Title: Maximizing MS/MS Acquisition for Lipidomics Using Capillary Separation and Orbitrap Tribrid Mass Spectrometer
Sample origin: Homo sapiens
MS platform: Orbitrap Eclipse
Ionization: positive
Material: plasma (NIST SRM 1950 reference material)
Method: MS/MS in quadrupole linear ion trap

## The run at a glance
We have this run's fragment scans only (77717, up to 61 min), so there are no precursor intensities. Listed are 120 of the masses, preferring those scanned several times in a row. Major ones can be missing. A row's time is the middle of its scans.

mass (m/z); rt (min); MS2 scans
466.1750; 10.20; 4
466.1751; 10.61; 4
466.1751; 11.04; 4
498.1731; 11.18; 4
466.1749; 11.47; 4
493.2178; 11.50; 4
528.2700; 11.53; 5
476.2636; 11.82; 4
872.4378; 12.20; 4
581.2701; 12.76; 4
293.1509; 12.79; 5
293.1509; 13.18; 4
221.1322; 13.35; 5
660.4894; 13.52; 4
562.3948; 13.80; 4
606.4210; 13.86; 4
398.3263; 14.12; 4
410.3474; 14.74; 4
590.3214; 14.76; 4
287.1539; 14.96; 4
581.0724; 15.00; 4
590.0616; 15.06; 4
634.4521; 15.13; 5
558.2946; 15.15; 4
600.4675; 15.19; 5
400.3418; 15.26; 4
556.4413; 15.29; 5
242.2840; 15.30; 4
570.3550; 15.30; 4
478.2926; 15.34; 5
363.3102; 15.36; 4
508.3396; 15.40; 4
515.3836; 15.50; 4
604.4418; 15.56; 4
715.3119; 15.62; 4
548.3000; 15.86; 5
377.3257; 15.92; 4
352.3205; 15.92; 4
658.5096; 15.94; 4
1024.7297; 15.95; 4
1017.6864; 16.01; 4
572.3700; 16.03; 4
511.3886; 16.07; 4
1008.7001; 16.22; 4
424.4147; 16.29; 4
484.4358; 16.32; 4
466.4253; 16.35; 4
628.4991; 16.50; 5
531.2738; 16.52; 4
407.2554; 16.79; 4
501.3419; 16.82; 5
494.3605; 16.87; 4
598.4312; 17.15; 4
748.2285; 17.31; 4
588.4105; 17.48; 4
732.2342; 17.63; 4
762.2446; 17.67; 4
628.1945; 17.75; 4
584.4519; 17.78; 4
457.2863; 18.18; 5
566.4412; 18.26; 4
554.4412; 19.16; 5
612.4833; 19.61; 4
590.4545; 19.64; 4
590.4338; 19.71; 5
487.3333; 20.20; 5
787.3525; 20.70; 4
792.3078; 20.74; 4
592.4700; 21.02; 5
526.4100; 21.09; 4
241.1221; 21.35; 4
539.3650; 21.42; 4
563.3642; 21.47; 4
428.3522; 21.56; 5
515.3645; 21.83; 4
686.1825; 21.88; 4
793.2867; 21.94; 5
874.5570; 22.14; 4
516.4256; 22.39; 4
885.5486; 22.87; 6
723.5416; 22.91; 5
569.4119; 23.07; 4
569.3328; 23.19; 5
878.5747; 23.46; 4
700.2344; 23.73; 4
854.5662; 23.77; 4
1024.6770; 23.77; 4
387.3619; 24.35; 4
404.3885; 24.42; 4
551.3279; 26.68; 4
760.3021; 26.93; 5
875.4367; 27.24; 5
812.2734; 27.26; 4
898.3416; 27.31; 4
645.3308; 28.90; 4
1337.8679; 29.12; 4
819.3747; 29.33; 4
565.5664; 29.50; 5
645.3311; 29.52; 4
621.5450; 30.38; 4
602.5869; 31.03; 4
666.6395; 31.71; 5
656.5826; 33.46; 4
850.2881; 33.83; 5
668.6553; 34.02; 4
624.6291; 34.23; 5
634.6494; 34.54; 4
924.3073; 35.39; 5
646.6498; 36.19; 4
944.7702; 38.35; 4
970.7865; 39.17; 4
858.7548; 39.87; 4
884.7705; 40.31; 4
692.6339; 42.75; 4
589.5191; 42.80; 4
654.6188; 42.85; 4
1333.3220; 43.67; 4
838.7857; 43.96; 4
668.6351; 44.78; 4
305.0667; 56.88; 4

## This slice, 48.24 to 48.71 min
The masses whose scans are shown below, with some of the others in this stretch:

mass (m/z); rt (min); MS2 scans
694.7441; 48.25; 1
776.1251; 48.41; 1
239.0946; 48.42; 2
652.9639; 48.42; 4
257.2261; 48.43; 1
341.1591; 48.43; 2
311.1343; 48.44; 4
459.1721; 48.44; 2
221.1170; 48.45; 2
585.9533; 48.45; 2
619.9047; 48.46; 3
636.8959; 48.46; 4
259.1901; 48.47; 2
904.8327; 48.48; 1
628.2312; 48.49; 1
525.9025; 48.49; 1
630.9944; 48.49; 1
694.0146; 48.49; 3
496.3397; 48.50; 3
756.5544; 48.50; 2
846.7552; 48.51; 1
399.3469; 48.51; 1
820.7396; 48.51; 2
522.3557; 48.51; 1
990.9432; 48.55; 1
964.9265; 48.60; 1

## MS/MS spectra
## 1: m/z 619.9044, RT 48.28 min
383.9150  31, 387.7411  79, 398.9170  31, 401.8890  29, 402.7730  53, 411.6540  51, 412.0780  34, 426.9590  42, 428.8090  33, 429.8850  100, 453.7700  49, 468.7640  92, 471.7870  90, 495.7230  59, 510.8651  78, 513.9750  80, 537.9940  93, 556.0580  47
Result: Likely inorganic or metal-containing ion. Confidence 0.65.

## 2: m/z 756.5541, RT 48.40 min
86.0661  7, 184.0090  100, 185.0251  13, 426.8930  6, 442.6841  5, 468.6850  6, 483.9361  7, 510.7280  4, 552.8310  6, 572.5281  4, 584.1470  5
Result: Tentative composition C42H79NO8P+.

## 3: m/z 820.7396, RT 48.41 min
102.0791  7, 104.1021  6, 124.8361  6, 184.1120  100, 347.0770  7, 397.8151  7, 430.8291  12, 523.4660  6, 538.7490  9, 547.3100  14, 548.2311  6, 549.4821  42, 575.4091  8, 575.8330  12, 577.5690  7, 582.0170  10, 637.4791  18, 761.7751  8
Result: Tentative composition C51H98NO6+. Confidence 0.78. Class: Glycerolipids.
Peak assignments:
  184.1120 = C13H14N+

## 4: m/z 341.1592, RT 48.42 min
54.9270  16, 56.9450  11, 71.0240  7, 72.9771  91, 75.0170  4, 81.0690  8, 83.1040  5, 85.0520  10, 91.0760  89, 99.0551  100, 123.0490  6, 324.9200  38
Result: No confident formula. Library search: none.

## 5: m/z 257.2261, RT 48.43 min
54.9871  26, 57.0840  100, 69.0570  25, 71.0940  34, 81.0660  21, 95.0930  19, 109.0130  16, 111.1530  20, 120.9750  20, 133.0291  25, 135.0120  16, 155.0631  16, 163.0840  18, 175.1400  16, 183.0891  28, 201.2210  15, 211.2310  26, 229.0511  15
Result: No confident formula. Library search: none.

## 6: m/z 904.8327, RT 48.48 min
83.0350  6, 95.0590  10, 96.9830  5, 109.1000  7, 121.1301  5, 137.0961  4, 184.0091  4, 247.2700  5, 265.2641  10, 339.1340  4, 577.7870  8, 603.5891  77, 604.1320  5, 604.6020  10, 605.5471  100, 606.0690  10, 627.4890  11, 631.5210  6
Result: Likely formula C57H106O6 ([M+NH4]+, ion C57H110NO6+). Confidence 0.99. Class: Glycerolipids.
Peak assignments:
  109.1000 = C8H13+
  137.0961 = C9H13O+
  604.6020 = C40H78NO2+
  605.5471 = C39H73O4+

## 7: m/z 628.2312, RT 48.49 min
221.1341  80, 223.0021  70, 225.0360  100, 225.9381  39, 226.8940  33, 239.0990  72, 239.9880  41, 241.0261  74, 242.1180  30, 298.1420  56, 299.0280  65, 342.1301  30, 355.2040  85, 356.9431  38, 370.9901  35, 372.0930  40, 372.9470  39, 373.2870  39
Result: No confident formula. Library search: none.

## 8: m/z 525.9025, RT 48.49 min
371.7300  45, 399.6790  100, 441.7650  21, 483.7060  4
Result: Likely inorganic or metal-containing ion. Confidence 0.65.

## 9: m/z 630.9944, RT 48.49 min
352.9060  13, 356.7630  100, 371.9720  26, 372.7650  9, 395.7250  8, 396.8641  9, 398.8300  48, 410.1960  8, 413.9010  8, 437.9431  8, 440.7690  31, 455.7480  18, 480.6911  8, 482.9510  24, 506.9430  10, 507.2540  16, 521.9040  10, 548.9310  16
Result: Likely inorganic or metal-containing ion. Confidence 0.65.

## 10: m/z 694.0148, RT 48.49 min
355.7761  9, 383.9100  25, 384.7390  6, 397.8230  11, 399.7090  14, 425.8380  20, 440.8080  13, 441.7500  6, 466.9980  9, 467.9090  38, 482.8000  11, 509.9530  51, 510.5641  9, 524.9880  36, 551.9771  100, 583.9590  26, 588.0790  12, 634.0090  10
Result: Likely inorganic or metal-containing ion. Confidence 0.65.

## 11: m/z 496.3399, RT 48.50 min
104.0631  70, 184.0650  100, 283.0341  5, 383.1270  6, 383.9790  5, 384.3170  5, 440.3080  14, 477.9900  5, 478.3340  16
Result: Ion formula C24H51NO7P+; adduct and structure open. Confidence 0.92.

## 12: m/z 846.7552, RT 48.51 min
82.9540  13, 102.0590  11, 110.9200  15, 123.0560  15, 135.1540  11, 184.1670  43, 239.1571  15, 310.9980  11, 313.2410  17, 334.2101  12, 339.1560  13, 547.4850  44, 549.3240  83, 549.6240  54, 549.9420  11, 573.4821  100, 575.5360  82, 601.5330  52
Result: Tentative composition C53H100NO6+.

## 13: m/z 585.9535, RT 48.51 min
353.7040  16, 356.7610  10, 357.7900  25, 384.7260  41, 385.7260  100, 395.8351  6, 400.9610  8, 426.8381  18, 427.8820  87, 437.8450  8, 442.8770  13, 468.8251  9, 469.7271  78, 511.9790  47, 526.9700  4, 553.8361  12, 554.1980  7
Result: Likely inorganic or metal-containing ion. Confidence 0.65.

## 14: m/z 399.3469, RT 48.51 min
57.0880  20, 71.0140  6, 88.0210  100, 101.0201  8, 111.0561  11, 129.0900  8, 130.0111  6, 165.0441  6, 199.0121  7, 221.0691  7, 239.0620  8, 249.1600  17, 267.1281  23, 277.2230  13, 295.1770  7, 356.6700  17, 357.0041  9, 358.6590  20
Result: Tentative composition C24H47O4+. Much of the strong signal is not assigned to this ion.

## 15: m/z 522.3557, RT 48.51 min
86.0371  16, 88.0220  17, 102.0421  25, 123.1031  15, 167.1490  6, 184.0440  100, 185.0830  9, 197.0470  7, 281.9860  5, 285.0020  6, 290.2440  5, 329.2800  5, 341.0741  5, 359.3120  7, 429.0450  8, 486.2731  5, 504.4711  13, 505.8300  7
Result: Tentative composition C26H53NO7P+.

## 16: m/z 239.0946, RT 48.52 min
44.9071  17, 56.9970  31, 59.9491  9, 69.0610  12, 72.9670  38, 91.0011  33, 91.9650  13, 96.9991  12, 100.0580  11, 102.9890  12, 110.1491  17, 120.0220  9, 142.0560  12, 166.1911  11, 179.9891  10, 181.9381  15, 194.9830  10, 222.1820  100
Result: No confident formula. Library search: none.

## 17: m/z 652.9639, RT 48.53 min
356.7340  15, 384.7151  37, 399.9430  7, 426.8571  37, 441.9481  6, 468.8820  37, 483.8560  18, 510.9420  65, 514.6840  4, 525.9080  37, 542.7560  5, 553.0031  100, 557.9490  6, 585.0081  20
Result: Likely inorganic or metal-containing ion. Confidence 0.65.

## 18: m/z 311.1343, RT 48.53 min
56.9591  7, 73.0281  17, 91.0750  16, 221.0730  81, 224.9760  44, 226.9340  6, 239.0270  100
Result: Likely siloxane background ion. This scan alone may not settle the call. Confidence 0.93.

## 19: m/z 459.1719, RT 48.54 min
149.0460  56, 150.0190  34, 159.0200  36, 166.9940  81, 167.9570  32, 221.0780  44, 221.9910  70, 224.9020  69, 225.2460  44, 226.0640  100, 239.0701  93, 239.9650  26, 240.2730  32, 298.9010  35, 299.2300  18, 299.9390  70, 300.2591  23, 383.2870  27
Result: No confident formula. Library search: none.

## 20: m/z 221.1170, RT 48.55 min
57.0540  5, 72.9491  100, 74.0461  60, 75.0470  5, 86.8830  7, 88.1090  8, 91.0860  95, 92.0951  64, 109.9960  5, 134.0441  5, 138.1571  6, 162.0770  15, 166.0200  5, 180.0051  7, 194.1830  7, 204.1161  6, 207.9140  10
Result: No confident formula. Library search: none.

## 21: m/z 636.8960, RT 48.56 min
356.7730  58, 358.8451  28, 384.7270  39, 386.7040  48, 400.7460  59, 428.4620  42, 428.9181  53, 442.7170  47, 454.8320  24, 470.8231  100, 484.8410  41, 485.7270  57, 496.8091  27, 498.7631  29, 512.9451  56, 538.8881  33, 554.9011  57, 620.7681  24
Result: Likely inorganic or metal-containing ion. Confidence 0.65.

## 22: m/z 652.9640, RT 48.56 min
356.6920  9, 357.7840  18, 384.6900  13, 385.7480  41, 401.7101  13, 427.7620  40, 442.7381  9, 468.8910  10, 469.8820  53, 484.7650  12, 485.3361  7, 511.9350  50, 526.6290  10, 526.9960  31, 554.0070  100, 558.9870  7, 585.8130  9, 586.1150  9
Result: Likely inorganic or metal-containing ion. Confidence 0.65.

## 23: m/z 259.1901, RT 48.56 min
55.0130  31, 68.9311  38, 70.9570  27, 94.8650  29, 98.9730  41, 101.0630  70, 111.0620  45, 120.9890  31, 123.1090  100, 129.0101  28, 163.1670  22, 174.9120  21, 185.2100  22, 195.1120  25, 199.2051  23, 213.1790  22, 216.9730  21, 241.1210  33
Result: No confident formula. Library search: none.

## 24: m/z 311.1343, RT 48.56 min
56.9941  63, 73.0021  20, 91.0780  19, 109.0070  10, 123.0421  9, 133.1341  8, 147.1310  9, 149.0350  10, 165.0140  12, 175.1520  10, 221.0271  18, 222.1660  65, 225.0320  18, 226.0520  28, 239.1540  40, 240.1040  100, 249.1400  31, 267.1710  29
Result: Likely siloxane background ion. This scan alone may not settle the call. Confidence 0.93.

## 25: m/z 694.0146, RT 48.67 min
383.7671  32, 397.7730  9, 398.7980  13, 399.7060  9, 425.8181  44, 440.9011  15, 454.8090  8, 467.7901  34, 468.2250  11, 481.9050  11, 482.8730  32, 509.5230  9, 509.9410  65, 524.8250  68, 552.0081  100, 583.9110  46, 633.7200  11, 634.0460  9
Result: Likely inorganic or metal-containing ion. Confidence 0.65.

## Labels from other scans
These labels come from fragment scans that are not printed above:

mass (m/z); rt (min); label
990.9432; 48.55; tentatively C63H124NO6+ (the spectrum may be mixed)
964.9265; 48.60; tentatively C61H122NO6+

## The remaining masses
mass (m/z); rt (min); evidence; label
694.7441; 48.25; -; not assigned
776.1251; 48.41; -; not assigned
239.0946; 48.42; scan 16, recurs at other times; not assigned (perhaps background, or a peak's tail)
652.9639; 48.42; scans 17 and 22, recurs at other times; probably an inorganic or metal-containing ion (perhaps background, or a peak's tail)
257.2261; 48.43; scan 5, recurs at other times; not assigned (perhaps background, or a peak's tail)
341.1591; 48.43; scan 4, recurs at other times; not assigned (perhaps background, or a peak's tail)
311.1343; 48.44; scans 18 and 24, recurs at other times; probably a siloxane background ion (perhaps background, or a peak's tail)
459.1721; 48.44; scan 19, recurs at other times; not assigned (perhaps background, or a peak's tail)
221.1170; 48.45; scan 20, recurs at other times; not assigned (perhaps background, or a peak's tail)
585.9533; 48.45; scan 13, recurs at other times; probably an inorganic or metal-containing ion (perhaps background, or a peak's tail)
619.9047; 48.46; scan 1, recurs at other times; probably an inorganic or metal-containing ion (perhaps background, or a peak's tail)
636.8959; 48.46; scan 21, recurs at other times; probably an inorganic or metal-containing ion (perhaps background, or a peak's tail)
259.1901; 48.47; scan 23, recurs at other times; not assigned (perhaps background, or a peak's tail)
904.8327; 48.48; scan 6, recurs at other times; probably C57H106O6 [M+NH4]+ (perhaps background, or a peak's tail)
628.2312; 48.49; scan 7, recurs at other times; not assigned (perhaps background, or a peak's tail)
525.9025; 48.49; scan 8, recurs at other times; probably an inorganic or metal-containing ion (perhaps background, or a peak's tail)
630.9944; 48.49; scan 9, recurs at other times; probably an inorganic or metal-containing ion (perhaps background, or a peak's tail)
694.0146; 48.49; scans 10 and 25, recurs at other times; probably an inorganic or metal-containing ion (perhaps background, or a peak's tail)
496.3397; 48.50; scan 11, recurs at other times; C24H51NO7P+ (perhaps background, or a peak's tail)
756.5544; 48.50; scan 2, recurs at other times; tentatively C42H79NO8P+ (perhaps background, or a peak's tail)
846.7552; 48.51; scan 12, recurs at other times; tentatively C53H100NO6+ (perhaps background, or a peak's tail)
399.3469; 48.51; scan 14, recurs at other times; tentatively C24H47O4+ (the spectrum may be mixed) (perhaps background, or a peak's tail)
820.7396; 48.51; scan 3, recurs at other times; tentatively C51H98NO6+ (perhaps background, or a peak's tail)
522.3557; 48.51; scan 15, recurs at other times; tentatively C26H53NO7P+ (perhaps background, or a peak's tail)